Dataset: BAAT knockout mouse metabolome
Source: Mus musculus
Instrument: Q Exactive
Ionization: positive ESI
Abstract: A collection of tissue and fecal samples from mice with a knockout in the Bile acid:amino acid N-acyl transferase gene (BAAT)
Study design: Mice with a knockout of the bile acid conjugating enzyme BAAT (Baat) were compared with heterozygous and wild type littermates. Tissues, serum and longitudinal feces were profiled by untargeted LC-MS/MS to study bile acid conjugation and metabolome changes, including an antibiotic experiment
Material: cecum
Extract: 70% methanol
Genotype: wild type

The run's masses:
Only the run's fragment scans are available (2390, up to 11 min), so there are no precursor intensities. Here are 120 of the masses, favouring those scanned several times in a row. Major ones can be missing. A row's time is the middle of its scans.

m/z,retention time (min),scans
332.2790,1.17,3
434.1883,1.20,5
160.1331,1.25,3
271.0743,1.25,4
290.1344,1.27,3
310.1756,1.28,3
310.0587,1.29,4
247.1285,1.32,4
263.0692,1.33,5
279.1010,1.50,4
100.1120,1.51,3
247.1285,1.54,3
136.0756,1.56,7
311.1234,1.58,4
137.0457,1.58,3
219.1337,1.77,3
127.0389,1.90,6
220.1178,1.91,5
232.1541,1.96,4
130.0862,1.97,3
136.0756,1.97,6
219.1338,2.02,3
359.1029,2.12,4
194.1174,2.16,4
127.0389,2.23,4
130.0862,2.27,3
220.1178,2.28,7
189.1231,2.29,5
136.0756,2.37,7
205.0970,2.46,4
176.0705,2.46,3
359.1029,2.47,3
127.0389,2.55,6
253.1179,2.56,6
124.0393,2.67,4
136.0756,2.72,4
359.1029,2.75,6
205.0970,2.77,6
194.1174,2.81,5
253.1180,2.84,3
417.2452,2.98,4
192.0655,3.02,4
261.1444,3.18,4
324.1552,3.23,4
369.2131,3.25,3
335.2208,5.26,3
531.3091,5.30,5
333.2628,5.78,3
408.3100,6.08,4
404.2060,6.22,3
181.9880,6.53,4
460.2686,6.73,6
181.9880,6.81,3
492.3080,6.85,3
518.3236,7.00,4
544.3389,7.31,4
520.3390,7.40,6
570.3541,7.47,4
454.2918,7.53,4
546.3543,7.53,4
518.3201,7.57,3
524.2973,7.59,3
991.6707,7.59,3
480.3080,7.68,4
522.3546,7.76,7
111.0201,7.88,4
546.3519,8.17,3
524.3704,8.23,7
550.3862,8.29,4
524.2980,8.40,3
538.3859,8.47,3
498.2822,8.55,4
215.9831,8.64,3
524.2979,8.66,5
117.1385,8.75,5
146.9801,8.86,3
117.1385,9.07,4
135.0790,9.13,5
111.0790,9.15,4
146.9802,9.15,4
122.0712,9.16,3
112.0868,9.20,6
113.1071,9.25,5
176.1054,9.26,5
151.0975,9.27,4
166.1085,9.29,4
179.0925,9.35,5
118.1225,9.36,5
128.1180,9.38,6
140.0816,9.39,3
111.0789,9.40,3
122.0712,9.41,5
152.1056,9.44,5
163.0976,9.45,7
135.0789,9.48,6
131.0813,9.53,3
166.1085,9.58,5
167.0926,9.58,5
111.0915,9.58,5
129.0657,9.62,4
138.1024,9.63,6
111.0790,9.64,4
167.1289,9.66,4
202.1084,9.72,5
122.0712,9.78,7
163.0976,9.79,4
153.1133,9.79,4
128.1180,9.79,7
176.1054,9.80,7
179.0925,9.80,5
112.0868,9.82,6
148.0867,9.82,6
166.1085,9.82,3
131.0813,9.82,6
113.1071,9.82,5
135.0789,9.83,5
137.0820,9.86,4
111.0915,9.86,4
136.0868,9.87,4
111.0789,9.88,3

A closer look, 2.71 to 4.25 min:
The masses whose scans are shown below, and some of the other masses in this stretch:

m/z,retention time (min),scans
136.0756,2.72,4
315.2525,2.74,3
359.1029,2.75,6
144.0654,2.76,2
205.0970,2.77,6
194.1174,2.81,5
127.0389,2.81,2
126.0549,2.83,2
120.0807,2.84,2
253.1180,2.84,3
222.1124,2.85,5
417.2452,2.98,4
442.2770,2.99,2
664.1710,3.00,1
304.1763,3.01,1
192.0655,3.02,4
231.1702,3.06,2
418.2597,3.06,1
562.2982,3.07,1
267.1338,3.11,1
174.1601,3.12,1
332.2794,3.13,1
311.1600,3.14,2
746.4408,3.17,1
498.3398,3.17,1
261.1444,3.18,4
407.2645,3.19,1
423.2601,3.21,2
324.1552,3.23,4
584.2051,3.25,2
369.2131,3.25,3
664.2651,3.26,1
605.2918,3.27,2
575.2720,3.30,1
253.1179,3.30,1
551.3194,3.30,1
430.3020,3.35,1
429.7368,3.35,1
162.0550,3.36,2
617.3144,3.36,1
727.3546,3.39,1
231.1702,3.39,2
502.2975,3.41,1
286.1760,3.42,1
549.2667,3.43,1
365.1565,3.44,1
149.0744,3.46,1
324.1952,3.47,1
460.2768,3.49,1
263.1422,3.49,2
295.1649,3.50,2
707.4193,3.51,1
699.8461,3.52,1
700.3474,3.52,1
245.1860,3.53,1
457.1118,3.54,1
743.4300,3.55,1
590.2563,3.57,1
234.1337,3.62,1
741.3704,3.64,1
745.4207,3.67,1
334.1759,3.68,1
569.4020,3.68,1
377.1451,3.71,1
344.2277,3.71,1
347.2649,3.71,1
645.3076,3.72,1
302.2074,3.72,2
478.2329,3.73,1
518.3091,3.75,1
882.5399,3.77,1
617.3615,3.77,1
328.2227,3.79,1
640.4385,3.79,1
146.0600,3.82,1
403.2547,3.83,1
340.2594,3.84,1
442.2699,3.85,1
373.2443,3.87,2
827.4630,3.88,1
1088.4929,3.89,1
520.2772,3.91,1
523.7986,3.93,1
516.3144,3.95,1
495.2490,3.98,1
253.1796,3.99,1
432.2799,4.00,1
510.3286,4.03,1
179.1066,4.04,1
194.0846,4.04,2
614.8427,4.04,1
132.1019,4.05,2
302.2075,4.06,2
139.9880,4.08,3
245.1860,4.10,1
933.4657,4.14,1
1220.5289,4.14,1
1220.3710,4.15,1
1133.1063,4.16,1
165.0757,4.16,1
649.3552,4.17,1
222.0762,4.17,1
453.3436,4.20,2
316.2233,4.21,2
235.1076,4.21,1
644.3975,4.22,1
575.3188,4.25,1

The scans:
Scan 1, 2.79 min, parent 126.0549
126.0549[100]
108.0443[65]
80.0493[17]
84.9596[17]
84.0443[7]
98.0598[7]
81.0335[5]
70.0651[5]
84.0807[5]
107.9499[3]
C6H8NO2+; most likely C6H7NO2 as [M+H]+. No structure assigned. Estimated probability 0.92.
Fragment ions:
- 126.0549: C6H8NO2+ (precursor)
- 108.0443: C6H6NO+ (loss of H2O)
- 98.0598: C5H8NO+ (loss of CO)
- 84.0443: C4H6NO+ (loss of C2H2O)
- 81.0335: C5H5O+ (loss of CH3NO)
- 80.0493: C5H6N+ (loss of CH2O2)
- 70.0651: C4H8N+ (loss of C2O2)
Structure candidates for C6H7NO2 [M+H]+, most likely first:
- 4-Aminocatechol, Nc1ccc(O)c(O)c1, p=13%
- 3-aminobenzene-1,2-diol, Nc1cccc(O)c1O, p=3%
- 4-aminobenzene-1,3-diol, Nc1ccc(O)cc1O, p=3%
- not listed, p=81%

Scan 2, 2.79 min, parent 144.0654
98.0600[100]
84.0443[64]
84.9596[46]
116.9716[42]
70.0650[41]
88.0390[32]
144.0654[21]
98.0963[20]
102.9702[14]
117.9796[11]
Ion formula C6H10NO3+; adduct and structure open. Estimated probability 0.99. Likely class: Carboxylic acids and derivatives.
Fragment ions:
- 144.0654: C6H10NO3+ (precursor)
- 98.0600: C5H8NO+ (loss of CH2O2)
- 88.0390: C3H6NO2+ (loss of C3H4O)
- 84.0443: C4H6NO+ (loss of C2H4O2)
- 70.0650: C4H8N+ (loss of C2H2O3)

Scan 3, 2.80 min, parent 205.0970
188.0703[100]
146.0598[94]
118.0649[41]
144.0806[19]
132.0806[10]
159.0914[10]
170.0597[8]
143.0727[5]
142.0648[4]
Level 2: Tryptophan | C11H12N2O2 | [M+H]+ | NC(Cc1c[nH]c2ccccc12)C(=O)O. Belongs to Organoheterocyclic compounds / Indoles and derivatives.
Fragment ions:
- 188.0703: C11H10NO2+ (loss of NH3)
- 170.0597: C11H8NO+ (loss of H2O + NH3)
- 159.0914: C10H11N2+ tryptophan immonium
- 146.0598: C9H8NO+ (loss of C2H5NO)
- 144.0806: C10H10N+ (loss of CH3NO2)
- 142.0648: C10H8N+ (loss of CH5NO2)
- 132.0806: C9H10N+ (loss of C2H3NO2)
- 118.0649: C8H8N+ (loss of C3H5NO2)

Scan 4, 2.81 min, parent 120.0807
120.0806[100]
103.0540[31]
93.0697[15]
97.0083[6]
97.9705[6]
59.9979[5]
Ion formula C8H10N+; adduct and structure open. Possibly formed in the source. Estimated probability 1.00.
Fragment ions:
- 120.0806: C8H10N+ (precursor)
- 103.0540: C8H7+ (loss of NH3)
- 93.0697: C7H9+ (loss of HCN)

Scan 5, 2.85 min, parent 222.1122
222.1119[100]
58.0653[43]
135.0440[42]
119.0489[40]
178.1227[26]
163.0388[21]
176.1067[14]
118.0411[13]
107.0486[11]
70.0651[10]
Ion formula C12H16NO3+; adduct and structure open. Estimated probability 1.00.
Fragment ions:
- 222.1119: C12H16NO3+ (precursor)
- 178.1227: C11H16NO+ (loss of CO2)
- 176.1067: C11H14NO+ (loss of CH2O2)
- 163.0388: C9H7O3+ (loss of C3H9N)
- 135.0440: C8H7O2+ (loss of C4H9NO)
- 119.0489: C8H7O+
- 118.0411: C8H6O+•
- 107.0486: C7H7O+
- 70.0651: C4H8N+
- 58.0653: C3H8N+

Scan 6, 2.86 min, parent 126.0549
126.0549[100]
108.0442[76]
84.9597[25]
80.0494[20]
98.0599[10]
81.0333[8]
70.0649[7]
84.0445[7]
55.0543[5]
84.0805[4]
C6H8NO2+; most likely C6H7NO2 as [M+H]+. No structure assigned. Estimated probability 0.93.
Fragment ions:
- 126.0549: C6H8NO2+ (precursor)
- 108.0442: C6H6NO+ (loss of H2O)
- 98.0599: C5H8NO+ (loss of CO)
- 84.0445: C4H6NO+ (loss of C2H2O)
- 81.0333: C5H5O+ (loss of CH3NO)
- 80.0494: C5H6N+ (loss of CH2O2)
- 70.0649: C4H8N+ (loss of C2O2)
- 55.0543: C4H7+ (loss of C2HNO2)
Structure candidates for C6H7NO2 [M+H]+, most likely first:
- 4-Aminocatechol, Nc1ccc(O)c(O)c1, p=13%
- 3-aminobenzene-1,2-diol, Nc1cccc(O)c1O, p=3%
- 4-aminobenzene-1,3-diol, Nc1ccc(O)cc1O, p=3%
- not listed, p=81%

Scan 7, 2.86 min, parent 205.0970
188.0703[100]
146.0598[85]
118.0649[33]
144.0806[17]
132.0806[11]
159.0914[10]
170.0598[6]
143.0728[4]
Tryptophan, C11H12N2O2, [M+H]+, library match (level 2). SMILES OC(=O)C(N)Cc1c[nH]c2ccccc12 Regioisomers cannot be ruled out by MS2.
Fragment ions:
- 188.0703: C11H10NO2+ (loss of NH3)
- 170.0598: C11H8NO+ (loss of H2O + NH3)
- 159.0914: C10H11N2+ tryptophan immonium
- 146.0598: C9H8NO+ (loss of C2H5NO)
- 144.0806: C10H10N+ (loss of CH3NO2)
- 132.0806: C9H10N+ (loss of C2H3NO2)
- 118.0649: C8H8N+ (loss of C3H5NO2)

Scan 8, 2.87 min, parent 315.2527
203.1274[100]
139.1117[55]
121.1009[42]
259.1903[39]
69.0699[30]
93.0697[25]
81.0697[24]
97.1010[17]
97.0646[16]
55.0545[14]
Neutral formula C18H34O4 ([M+H]+); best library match Dibutyl sebacate, SMILES CCCCOC(=O)CCCCCCCCC(=O)OCCCC. Stereochemistry is not determined.
Fragment ions:
- 259.1903: C14H27O4+ (loss of C4H8)
- 203.1274: C10H19O4+
- 139.1117: C9H15O+
- 121.1009: C9H13+
- 97.1010: C7H13+
- 97.0646: C6H9O+
- 93.0697: C7H9+
- 81.0697: C6H9+
- 69.0699: C5H9+
- 55.0545: C4H7+

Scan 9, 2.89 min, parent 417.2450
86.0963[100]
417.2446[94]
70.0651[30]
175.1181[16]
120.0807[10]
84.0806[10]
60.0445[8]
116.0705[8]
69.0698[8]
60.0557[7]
C17H33N6O6+; most likely C17H32N6O6 as [M+H]+. No structure assigned. Estimated probability 0.99. Likely class: Polypeptides.
Fragment ions:
- 417.2446: C17H33N6O6+ (precursor)
- 175.1181: C6H15N4O2+
- 120.0807: C8H10N+
- 116.0705: C5H10NO2+
- 86.0963: C5H12N+
- 84.0806: C5H10N+
- 70.0651: C4H8N+
- 69.0698: C5H9+
- 60.0445: C2H6NO+

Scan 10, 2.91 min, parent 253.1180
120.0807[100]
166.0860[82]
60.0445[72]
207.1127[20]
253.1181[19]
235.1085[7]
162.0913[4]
[M+H]+ of C12H16N2O4. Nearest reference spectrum Ser-phe, NC(CO)C(=O)NC(Cc1ccccc1)C(=O)O; the fit is partial, so an isomer is as likely. Class: Carboxylic acids and derivatives.
Fragment ions:
- 253.1181: C12H17N2O4+ (precursor)
- 207.1127: C11H15N2O2+ (loss of CH2O2)
- 166.0860: C9H12NO2+ (loss of C3H5NO2)
- 162.0913: C10H12NO+ (loss of C2H5NO3)
- 120.0807: C8H10N+
- 60.0445: C2H6NO+

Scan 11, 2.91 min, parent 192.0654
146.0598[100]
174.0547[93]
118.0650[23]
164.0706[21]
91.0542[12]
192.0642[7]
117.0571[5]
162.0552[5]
C10H10NO3+; most likely C10H9NO3 as [M+H]+. No structure assigned. Estimated probability 0.70.
Fragment ions:
- 192.0642: C10H10NO3+ (precursor)
- 174.0547: C10H8NO2+ (loss of H2O)
- 164.0706: C9H10NO2+ (loss of CO)
- 162.0552: C9H8NO2+ (loss of CH2O)
- 146.0598: C9H8NO+ (loss of CH2O2)
- 118.0650: C8H8N+ (loss of C2H2O3)
- 91.0542: C7H7+

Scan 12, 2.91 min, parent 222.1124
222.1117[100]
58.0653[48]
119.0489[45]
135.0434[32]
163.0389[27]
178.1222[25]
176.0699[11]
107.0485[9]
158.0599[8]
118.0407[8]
Ion formula C12H16NO3+; adduct and structure open. Estimated probability 1.00.
Fragment ions:
- 222.1117: C12H16NO3+ (precursor)
- 178.1222: C11H16NO+ (loss of CO2)
- 176.0699: C10H10NO2+ (loss of C2H6O)
- 163.0389: C9H7O3+ (loss of C3H9N)
- 158.0599: C10H8NO+
- 135.0434: C8H7O2+ (loss of C4H9NO)
- 119.0489: C8H7O+
- 118.0407: C8H6O+•
- 107.0485: C7H7O+
- 58.0653: C3H8N+

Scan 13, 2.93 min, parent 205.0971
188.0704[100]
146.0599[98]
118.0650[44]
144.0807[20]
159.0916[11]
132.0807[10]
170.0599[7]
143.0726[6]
[M+H]+, C11H12N2O2, NC(Cc1c[nH]c2ccccc12)C(=O)O, Tryptophan [level 2] A positional isomer or stereoisomer could give the same spectrum.
Fragment ions:
- 188.0704: C11H10NO2+ (loss of NH3)
- 170.0599: C11H8NO+ (loss of H2O + NH3)
- 159.0916: C10H11N2+ tryptophan immonium
- 146.0599: C9H8NO+ (loss of C2H5NO)
- 144.0807: C10H10N+ (loss of CH3NO2)
- 132.0807: C9H10N+ (loss of C2H3NO2)
- 118.0650: C8H8N+ (loss of C3H5NO2)

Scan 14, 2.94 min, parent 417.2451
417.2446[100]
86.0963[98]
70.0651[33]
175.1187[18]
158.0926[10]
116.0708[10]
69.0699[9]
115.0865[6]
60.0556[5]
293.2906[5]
C17H33N6O6+; most likely C17H32N6O6 as [M+H]+. No structure assigned. Estimated probability 0.97.
Fragment ions:
- 417.2446: C17H33N6O6+ (precursor)
- 175.1187: C6H15N4O2+
- 158.0926: C6H12N3O2+
- 116.0708: C5H10NO2+
- 115.0865: C5H11N2O+
- 86.0963: C5H12N+
- 70.0651: C4H8N+
- 69.0699: C5H9+

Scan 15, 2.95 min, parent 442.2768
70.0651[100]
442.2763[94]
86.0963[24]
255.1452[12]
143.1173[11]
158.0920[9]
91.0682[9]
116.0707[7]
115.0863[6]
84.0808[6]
C19H36N7O5+; most likely C19H35N7O5 as [M+H]+. No structure assigned. Estimated probability 0.98. Likely class: Polypeptides.
Fragment ions:
- 442.2763: C19H36N7O5+ (precursor)
- 255.1452: C11H19N4O3+
- 158.0920: C6H12N3O2+
- 143.1173: C7H15N2O+
- 116.0707: C5H10NO2+
- 115.0863: C5H11N2O+
- 86.0963: C5H12N+
- 84.0808: C5H10N+
- 70.0651: C4H8N+

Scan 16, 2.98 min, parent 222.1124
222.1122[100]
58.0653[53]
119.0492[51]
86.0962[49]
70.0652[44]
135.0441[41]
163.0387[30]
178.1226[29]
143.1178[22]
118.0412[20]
Ion formula probably C12H16NO3+. Estimated probability 0.86.
Fragment ions:
- 222.1122: C12H16NO3+ (precursor)
- 178.1226: C11H16NO+ (loss of CO2)
- 163.0387: C9H7O3+ (loss of C3H9N)
- 135.0441: C8H7O2+ (loss of C4H9NO)
- 119.0492: C8H7O+
- 118.0412: C8H6O+•
- 86.0962: C5H12N+
- 70.0652: C4H8N+
- 58.0653: C3H8N+

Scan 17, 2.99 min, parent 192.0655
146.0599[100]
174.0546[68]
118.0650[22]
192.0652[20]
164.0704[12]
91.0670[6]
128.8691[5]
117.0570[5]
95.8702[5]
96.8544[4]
Ion formula C10H10NO3+; adduct and structure open. Estimated probability 1.00.
Fragment ions:
- 192.0652: C10H10NO3+ (precursor)
- 174.0546: C10H8NO2+ (loss of H2O)
- 164.0704: C9H10NO2+ (loss of CO)
- 146.0599: C9H8NO+ (loss of CH2O2)
- 118.0650: C8H8N+ (loss of C2H2O3)

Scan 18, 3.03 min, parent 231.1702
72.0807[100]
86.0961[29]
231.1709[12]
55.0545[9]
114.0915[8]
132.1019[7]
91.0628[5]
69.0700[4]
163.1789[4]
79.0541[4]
C11H23N2O3+; most likely C11H22N2O3 as [M+H]+. No structure assigned. Estimated probability 0.98. Likely class: Carboxylic acids and derivatives.
Fragment ions:
- 231.1709: C11H23N2O3+ (precursor)
- 132.1019: C6H14NO2+ (loss of C5H9NO)
- 114.0915: C6H12NO+
- 86.0961: C5H12N+
- 79.0541: C6H7+
- 72.0807: C4H10N+
- 69.0700: C5H9+
- 55.0545: C4H7+
Structure candidates for C11H22N2O3 [M+H]+, most likely first:
- Valylleucine, CC(C)CC(NC(=O)C(N)C(C)C)C(=O)O, p=8%
- ValylIsoleucine, CCC(C)C(NC(=O)C(N)C(C)C)C(=O)O, p=5%
- not listed, p=87%

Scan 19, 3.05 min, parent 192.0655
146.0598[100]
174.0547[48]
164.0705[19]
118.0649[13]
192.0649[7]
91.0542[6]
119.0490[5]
C10H10NO3+; most likely C10H9NO3 as [M+H]+. No structure assigned. Estimated probability 0.70.
Fragment ions:
- 192.0649: C10H10NO3+ (precursor)
- 174.0547: C10H8NO2+ (loss of H2O)
- 164.0705: C9H10NO2+ (loss of CO)
- 146.0598: C9H8NO+ (loss of CH2O2)
- 119.0490: C8H7O+ (loss of C2H3NO2)
- 118.0649: C8H8N+ (loss of C2H2O3)
- 91.0542: C7H7+

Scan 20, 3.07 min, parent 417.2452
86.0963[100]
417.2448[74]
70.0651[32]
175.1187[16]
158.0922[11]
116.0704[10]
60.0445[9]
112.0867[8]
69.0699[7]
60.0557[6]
C17H33N6O6+; most likely C17H32N6O6 as [M+H]+. No structure assigned. Estimated probability 0.99. Likely class: Polypeptides.
Fragment ions:
- 417.2448: C17H33N6O6+ (precursor)
- 175.1187: C6H15N4O2+
- 158.0922: C6H12N3O2+
- 116.0704: C5H10NO2+
- 112.0867: C5H10N3+
- 86.0963: C5H12N+
- 70.0651: C4H8N+
- 69.0699: C5H9+
- 60.0445: C2H6NO+

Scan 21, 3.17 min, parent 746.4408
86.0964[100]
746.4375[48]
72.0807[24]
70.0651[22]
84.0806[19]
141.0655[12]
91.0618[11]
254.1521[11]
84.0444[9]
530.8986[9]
Fragments with one fitting formula: 141.0655 C6H9N2O2+, 86.0964 C5H12N+, 84.0806 C5H10N+, 84.0444 C4H6NO+, 72.0807 C4H10N+, 70.0651 C4H8N+.

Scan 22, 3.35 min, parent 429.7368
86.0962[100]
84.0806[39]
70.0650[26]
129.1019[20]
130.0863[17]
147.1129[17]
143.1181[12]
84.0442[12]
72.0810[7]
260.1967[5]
Fragments with one fitting formula: 147.1129 C6H15N2O2+, 143.1181 C7H15N2O+, 130.0863 C6H12NO2+, 129.1019 C6H13N2O+, 86.0962 C5H12N+, 84.0806 C5H10N+, 84.0442 C4H6NO+, 72.0810 C4H10N+, 70.0650 C4H8N+.

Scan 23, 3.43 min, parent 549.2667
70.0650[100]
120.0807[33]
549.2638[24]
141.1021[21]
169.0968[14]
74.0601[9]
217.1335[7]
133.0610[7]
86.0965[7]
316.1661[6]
Ion formula probably C25H37N6O8+. Estimated probability 0.68.
Fragment ions:
- 549.2638: C25H37N6O8+ (precursor)
- 316.1661: C17H22N3O3+
- 217.1335: C13H17N2O+
- 169.0968: C8H13N2O2+
- 141.1021: C7H13N2O+
- 133.0610: C4H9N2O3+
- 120.0807: C8H10N+
- 86.0965: C5H12N+
- 74.0601: C3H8NO+
- 70.0650: C4H8N+

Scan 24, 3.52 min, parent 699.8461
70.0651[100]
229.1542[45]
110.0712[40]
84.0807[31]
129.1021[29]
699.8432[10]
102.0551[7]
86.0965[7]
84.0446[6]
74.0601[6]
Fragments with one fitting formula: 129.1021 C6H13N2O+, 110.0712 C5H8N3+, 102.0551 C4H8NO2+, 86.0965 C5H12N+, 84.0807 C5H10N+, 84.0446 C4H6NO+, 74.0601 C3H8NO+, 70.0651 C4H8N+.

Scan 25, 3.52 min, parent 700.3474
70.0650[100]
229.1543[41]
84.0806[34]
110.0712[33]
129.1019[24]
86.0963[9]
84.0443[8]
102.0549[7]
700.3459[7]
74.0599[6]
Fragments with one fitting formula: 129.1019 C6H13N2O+, 110.0712 C5H8N3+, 102.0549 C4H8NO2+, 86.0963 C5H12N+, 84.0806 C5H10N+, 84.0443 C4H6NO+, 74.0599 C3H8NO+, 70.0650 C4H8N+.

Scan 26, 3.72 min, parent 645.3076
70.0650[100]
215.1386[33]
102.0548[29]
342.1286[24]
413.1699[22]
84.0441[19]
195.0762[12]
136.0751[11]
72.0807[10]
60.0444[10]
C27H45N6O12+; most likely C27H44N6O12 as [M+H]+. No structure assigned. Estimated probability 0.89. Likely class: Polypeptides.
Fragment ions:
- 342.1286: C14H20N3O7+
- 215.1386: C10H19N2O3+
- 195.0762: C9H11N2O3+
- 136.0751: C8H10NO+
- 102.0548: C4H8NO2+
- 84.0441: C4H6NO+
- 72.0807: C4H10N+
- 70.0650: C4H8N+
- 60.0444: C2H6NO+

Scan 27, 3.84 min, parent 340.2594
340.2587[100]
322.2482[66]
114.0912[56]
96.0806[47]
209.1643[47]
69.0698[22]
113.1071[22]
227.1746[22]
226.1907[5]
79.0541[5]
Likely O=C1CCCCCNC(=O)CCCCCNC(=O)CCCCCN1 (C18H33N3O3, [M+H]+). Estimated probability 0.75. Likely class: Lactams.
Fragment ions:
- 340.2587: C18H34N3O3+ (precursor)
- 322.2482: C18H32N3O2+ (loss of H2O)
- 227.1746: C12H23N2O2+
- 226.1907: C12H24N3O+
- 209.1643: C12H21N2O+
- 114.0912: C6H12NO+
- 113.1071: C6H13N2+
- 96.0806: C6H10N+
- 79.0541: C6H7+
- 69.0698: C5H9+
Structure candidates for C18H33N3O3 [M+H]+, most likely first:
- O=C1CCCCCNC(=O)CCCCCNC(=O)CCCCCN1, p=75%
- not listed, p=25%

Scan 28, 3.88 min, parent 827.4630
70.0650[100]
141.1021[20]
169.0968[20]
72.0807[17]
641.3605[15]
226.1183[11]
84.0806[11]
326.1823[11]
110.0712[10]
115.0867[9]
Ion formula probably C36H63N10O12+. Estimated probability 0.59.
Fragment ions:
- 641.3605: C28H49N8O9+
- 226.1183: C10H16N3O3+
- 169.0968: C8H13N2O2+
- 141.1021: C7H13N2O+
- 115.0867: C5H11N2O+
- 110.0712: C5H8N3+
- 84.0806: C5H10N+
- 72.0807: C4H10N+
- 70.0650: C4H8N+

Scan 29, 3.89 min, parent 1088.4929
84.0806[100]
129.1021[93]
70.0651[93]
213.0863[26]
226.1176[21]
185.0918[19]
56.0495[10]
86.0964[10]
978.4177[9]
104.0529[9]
Ion formula probably C42H78N11O18S2+. Another ion of the same compound would help confirm this. Estimated probability 0.66.
Fragment ions:
- 226.1176: C10H16N3O3+
- 213.0863: C9H13N2O4+
- 129.1021: C6H13N2O+
- 104.0529: C4H10NS+
- 86.0964: C5H12N+
- 84.0806: C5H10N+
- 70.0651: C4H8N+
- 56.0495: C3H6N+

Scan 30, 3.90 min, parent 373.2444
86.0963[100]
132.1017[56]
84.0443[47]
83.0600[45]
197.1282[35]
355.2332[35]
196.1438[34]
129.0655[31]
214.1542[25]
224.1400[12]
C17H33N4O5+; most likely C17H32N4O5 as [M+H]+. No structure assigned. Estimated probability 1.00.
Fragment ions:
- 355.2332: C17H31N4O4+ (loss of H2O)
- 214.1542: C10H20N3O2+
- 197.1282: C10H17N2O2+
- 196.1438: C10H18N3O+
- 132.1017: C6H14NO2+
- 129.0655: C5H9N2O2+
- 86.0963: C5H12N+
- 84.0443: C4H6NO+
- 83.0600: C4H7N2+
Structure candidates for C17H32N4O5 [M+H]+, most likely first:
- Gln-Ile-Leu, CCC(C)C(NC(=O)C(N)CCC(N)=O)C(=O)NC(CC(C)C)C(=O)O, p=8%
- Gln-Leu-Ile, CCC(C)C(NC(=O)C(CC(C)C)NC(=O)C(N)CCC(N)=O)C(=O)O, p=5%
- Gln-Leu-Leu, CC(C)CC(NC(=O)C(CC(C)C)NC(=O)C(N)CCC(N)=O)C(=O)O, p=5%
- not listed, p=82%

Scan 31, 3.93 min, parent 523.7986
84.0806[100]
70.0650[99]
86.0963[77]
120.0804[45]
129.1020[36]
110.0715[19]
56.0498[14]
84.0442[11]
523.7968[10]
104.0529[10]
Fragments with one fitting formula: 129.1020 C6H13N2O+, 120.0804 C8H10N+, 110.0715 C5H8N3+, 86.0963 C5H12N+, 84.0806 C5H10N+, 84.0442 C4H6NO+, 70.0650 C4H8N+, 56.0498 C3H6N+.

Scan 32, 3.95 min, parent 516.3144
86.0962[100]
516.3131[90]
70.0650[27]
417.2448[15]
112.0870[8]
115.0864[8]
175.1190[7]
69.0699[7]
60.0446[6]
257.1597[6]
C22H42N7O7+; most likely C22H41N7O7 as [M+H]+. No structure assigned. Estimated probability 0.85.
Fragment ions:
- 516.3131: C22H42N7O7+ (precursor)
- 417.2448: C17H33N6O6+ (loss of C5H9NO)
- 257.1597: C11H21N4O3+
- 175.1190: C6H15N4O2+
- 115.0864: C5H11N2O+
- 112.0870: C5H10N3+
- 86.0962: C5H12N+
- 70.0650: C4H8N+
- 69.0699: C5H9+
- 60.0446: C2H6NO+

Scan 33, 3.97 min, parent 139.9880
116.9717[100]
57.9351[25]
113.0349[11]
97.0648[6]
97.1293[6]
Likely inorganic or metal-containing ion. Estimated probability 0.65.

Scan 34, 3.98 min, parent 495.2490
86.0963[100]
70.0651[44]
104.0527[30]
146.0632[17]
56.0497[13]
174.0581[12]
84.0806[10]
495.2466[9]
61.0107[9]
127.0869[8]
Fragments with one fitting formula: 127.0869 C6H11N2O+, 86.0963 C5H12N+, 84.0806 C5H10N+, 70.0651 C4H8N+, 56.0497 C3H6N+.

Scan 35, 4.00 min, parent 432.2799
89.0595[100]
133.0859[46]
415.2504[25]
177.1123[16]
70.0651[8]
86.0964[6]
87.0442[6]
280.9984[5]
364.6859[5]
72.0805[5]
Likely Nonaethylene glycol, OCCOCCOCCOCCOCCOCCOCCOCCOCCO (C18H38O10, [M+NH4]+). Estimated probability 0.85. Likely class: Organooxygen compounds.
Fragment ions:
- 177.1123: C8H17O4+
- 133.0859: C6H13O3+
- 89.0595: C4H9O2+
- 87.0442: C4H7O2+
Structure candidates for C18H38O10 [M+NH4]+, most likely first:
- Nonaethylene glycol, OCCOCCOCCOCCOCCOCCOCCOCCOCCO, p=85%
- not listed, p=15%

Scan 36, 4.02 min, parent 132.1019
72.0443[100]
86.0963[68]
[M+H]+ of C6H13NO2; a weak lead is Leucine, CC(C)CC(N)C(=O)O or something close to it. Estimated probability 0.68. Likely class: Carboxylic acids and derivatives.
Fragment ions:
- 86.0963: C5H12N+ (loss of CH2O2)
- 72.0443: C3H6NO+ (loss of C3H8O)

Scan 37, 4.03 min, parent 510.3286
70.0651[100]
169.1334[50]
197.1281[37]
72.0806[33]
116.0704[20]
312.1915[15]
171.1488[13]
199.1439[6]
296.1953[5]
Likely CC(C)C(N)C(=O)NC(C(=O)N1CCCC1C(=O)NC(C(=O)N1CCCC1C(=O)O)C(C)C)C(C)C or a close isomer (C25H43N5O6, [M+H]+). Estimated probability 0.73. Likely class: Polypeptides.
Fragment ions:
- 312.1915: C15H26N3O4+
- 199.1439: C10H19N2O2+
- 197.1281: C10H17N2O2+
- 171.1488: C9H19N2O+
- 169.1334: C9H17N2O+
- 116.0704: C5H10NO2+
- 72.0806: C4H10N+
- 70.0651: C4H8N+

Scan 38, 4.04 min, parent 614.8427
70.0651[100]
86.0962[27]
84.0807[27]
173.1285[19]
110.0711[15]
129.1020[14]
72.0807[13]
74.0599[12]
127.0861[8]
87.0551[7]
Fragments with one fitting formula: 173.1285 C8H17N2O2+, 129.1020 C6H13N2O+, 127.0861 C6H11N2O+, 110.0711 C5H8N3+, 87.0551 C3H7N2O+, 86.0962 C5H12N+, 84.0807 C5H10N+, 74.0599 C3H8NO+, 72.0807 C4H10N+, 70.0651 C4H8N+.

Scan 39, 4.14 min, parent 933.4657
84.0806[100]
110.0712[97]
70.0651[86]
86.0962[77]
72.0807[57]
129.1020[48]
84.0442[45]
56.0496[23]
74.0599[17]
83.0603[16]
Fragments with one fitting formula: 129.1020 C6H13N2O+, 110.0712 C5H8N3+, 86.0962 C5H12N+, 84.0806 C5H10N+, 84.0442 C4H6NO+, 83.0603 C4H7N2+, 74.0599 C3H8NO+, 72.0807 C4H10N+, 70.0651 C4H8N+, 56.0496 C3H6N+.

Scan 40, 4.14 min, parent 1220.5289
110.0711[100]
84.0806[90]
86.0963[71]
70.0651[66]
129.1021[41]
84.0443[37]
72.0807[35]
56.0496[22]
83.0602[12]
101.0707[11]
Fragments with one fitting formula: 129.1021 C6H13N2O+, 110.0711 C5H8N3+, 101.0707 C4H9N2O+, 86.0963 C5H12N+, 84.0806 C5H10N+, 84.0443 C4H6NO+, 83.0602 C4H7N2+, 72.0807 C4H10N+, 70.0651 C4H8N+, 56.0496 C3H6N+.

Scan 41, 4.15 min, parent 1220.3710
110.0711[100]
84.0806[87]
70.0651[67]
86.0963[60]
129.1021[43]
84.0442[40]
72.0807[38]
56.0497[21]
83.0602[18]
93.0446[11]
Fragments with one fitting formula: 129.1021 C6H13N2O+, 110.0711 C5H8N3+, 93.0446 C5H5N2+, 86.0963 C5H12N+, 84.0806 C5H10N+, 84.0442 C4H6NO+, 83.0602 C4H7N2+, 72.0807 C4H10N+, 70.0651 C4H8N+, 56.0497 C3H6N+.

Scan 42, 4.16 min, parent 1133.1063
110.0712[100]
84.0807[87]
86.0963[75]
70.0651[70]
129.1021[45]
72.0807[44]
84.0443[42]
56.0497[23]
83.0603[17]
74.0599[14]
Fragments with one fitting formula: 129.1021 C6H13N2O+, 110.0712 C5H8N3+, 86.0963 C5H12N+, 84.0807 C5H10N+, 84.0443 C4H6NO+, 83.0603 C4H7N2+, 74.0599 C3H8NO+, 72.0807 C4H10N+, 70.0651 C4H8N+, 56.0497 C3H6N+.

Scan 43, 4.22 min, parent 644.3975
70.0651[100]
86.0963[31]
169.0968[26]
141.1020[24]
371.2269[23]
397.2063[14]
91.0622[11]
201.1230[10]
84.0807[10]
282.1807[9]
Ion formula probably C29H54N7O9+. Another ion of the same compound would help confirm this. Estimated probability 0.62.
Fragment ions:
- 371.2269: C16H35O9+
- 282.1807: C14H24N3O3+
- 201.1230: C9H17N2O3+
- 169.0968: C8H13N2O2+
- 141.1020: C7H13N2O+
- 86.0963: C5H12N+
- 84.0807: C5H10N+
- 70.0651: C4H8N+

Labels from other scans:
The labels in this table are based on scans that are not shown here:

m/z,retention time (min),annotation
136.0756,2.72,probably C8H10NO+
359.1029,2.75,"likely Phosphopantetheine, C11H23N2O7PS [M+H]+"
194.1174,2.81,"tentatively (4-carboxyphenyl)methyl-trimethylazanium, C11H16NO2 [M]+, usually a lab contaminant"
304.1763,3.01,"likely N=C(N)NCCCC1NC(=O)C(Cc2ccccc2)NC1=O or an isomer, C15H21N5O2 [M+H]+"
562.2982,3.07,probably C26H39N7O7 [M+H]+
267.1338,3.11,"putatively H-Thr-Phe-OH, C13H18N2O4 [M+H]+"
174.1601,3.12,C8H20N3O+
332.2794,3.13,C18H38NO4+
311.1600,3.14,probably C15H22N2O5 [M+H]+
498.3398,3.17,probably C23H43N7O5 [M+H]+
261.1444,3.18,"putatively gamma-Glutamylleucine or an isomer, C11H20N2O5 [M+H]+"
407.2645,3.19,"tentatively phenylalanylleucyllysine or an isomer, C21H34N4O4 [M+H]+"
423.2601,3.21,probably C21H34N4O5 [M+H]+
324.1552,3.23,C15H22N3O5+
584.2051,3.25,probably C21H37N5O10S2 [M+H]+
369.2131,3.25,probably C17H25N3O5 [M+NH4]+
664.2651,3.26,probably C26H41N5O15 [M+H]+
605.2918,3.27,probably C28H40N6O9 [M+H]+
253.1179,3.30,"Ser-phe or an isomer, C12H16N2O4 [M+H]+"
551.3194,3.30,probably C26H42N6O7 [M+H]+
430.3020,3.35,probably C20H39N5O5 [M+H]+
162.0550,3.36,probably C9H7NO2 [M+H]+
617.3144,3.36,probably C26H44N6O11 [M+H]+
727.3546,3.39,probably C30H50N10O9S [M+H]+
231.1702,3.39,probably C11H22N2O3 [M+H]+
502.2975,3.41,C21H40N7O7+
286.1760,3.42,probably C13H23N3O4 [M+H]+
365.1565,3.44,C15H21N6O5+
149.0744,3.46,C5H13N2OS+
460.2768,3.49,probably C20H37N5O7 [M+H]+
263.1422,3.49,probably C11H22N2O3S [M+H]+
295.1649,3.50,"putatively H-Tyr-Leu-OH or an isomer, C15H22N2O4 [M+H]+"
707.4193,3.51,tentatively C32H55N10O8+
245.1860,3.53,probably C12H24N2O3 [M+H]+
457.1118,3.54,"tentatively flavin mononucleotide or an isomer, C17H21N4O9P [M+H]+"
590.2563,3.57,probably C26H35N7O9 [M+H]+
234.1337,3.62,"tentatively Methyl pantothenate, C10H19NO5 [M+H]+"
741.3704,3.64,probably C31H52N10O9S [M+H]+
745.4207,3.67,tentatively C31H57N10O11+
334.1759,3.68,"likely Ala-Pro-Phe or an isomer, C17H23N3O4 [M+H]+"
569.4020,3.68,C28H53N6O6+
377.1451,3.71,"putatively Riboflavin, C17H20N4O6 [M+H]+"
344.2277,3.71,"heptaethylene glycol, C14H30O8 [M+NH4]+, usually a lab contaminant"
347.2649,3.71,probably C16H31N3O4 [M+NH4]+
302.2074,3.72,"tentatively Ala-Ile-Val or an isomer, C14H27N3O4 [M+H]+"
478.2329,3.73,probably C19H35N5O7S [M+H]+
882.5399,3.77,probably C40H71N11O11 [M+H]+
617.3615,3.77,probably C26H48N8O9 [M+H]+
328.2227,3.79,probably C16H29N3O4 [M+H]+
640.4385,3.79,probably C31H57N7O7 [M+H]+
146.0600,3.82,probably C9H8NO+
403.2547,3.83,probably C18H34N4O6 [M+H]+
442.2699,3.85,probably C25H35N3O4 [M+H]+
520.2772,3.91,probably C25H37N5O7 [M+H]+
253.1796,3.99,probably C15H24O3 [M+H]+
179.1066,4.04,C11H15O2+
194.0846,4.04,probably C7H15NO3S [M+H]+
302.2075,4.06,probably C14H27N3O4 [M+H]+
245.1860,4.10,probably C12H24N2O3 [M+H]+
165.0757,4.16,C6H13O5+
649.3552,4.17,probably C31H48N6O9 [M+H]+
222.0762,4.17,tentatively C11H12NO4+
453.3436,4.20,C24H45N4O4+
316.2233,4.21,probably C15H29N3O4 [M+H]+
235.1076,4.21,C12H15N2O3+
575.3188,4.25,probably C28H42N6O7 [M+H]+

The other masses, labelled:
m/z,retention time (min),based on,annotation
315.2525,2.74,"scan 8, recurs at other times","putatively Dibutyl sebacate, C18H34O4 [M+H]+, usually a lab contaminant (perhaps background, or a peak's tail)"
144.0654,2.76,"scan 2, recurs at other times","C6H10NO3+ (perhaps background, or a peak's tail)"
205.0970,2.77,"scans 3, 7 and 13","putatively Tryptophan, C11H12N2O2 [M+H]+"
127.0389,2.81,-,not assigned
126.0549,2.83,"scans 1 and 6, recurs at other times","probably C6H7NO2 [M+H]+ (perhaps background, or a peak's tail)"
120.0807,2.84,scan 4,C8H10N+
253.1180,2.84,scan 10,"tentatively Ser-phe or an isomer, C12H16N2O4 [M+H]+"
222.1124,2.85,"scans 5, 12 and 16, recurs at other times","C12H16NO3+ (perhaps background, or a peak's tail)"
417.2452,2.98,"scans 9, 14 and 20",probably C17H32N6O6 [M+H]+
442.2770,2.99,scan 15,probably C19H35N7O5 [M+H]+
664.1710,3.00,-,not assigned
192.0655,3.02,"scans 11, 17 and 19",probably C10H9NO3 [M+H]+
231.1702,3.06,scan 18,probably C11H22N2O3 [M+H]+
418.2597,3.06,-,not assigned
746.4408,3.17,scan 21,not assigned
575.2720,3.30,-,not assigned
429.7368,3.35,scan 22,not assigned
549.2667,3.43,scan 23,tentatively C25H37N6O8+
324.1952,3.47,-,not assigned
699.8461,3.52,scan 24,not assigned
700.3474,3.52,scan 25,not assigned
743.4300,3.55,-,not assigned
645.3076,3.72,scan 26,probably C27H44N6O12 [M+H]+
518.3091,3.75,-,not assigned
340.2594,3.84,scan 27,"likely O=C1CCCCCNC(=O)CCCCCNC(=O)CCCCCN1, C18H33N3O3 [M+H]+, usually a lab contaminant"
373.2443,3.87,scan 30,probably C17H32N4O5 [M+H]+
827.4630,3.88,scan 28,tentatively C36H63N10O12+
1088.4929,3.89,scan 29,tentatively C42H78N11O18S2+
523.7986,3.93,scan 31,not assigned
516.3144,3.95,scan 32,probably C22H41N7O7 [M+H]+
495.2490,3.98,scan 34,not assigned
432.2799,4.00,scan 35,"likely Nonaethylene glycol, C18H38O10 [M+NH4]+, usually a lab contaminant"
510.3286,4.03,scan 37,"likely CC(C)C(N)C(=O)NC(C(=O)N1CCCC1C(=O)NC(C(=O)N1CCCC1C(=O)O)C(C)C)C(C)C or an isomer, C25H43N5O6 [M+H]+"
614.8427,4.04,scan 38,not assigned
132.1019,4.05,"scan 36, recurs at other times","tentatively Leucine or an isomer, C6H13NO2 [M+H]+ (perhaps background, or a peak's tail)"
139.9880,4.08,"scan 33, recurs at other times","probably an inorganic or metal-containing ion (perhaps background, or a peak's tail)"
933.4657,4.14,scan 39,not assigned
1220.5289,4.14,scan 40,not assigned
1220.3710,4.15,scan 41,not assigned
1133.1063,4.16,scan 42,not assigned
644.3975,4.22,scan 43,tentatively C29H54N7O9+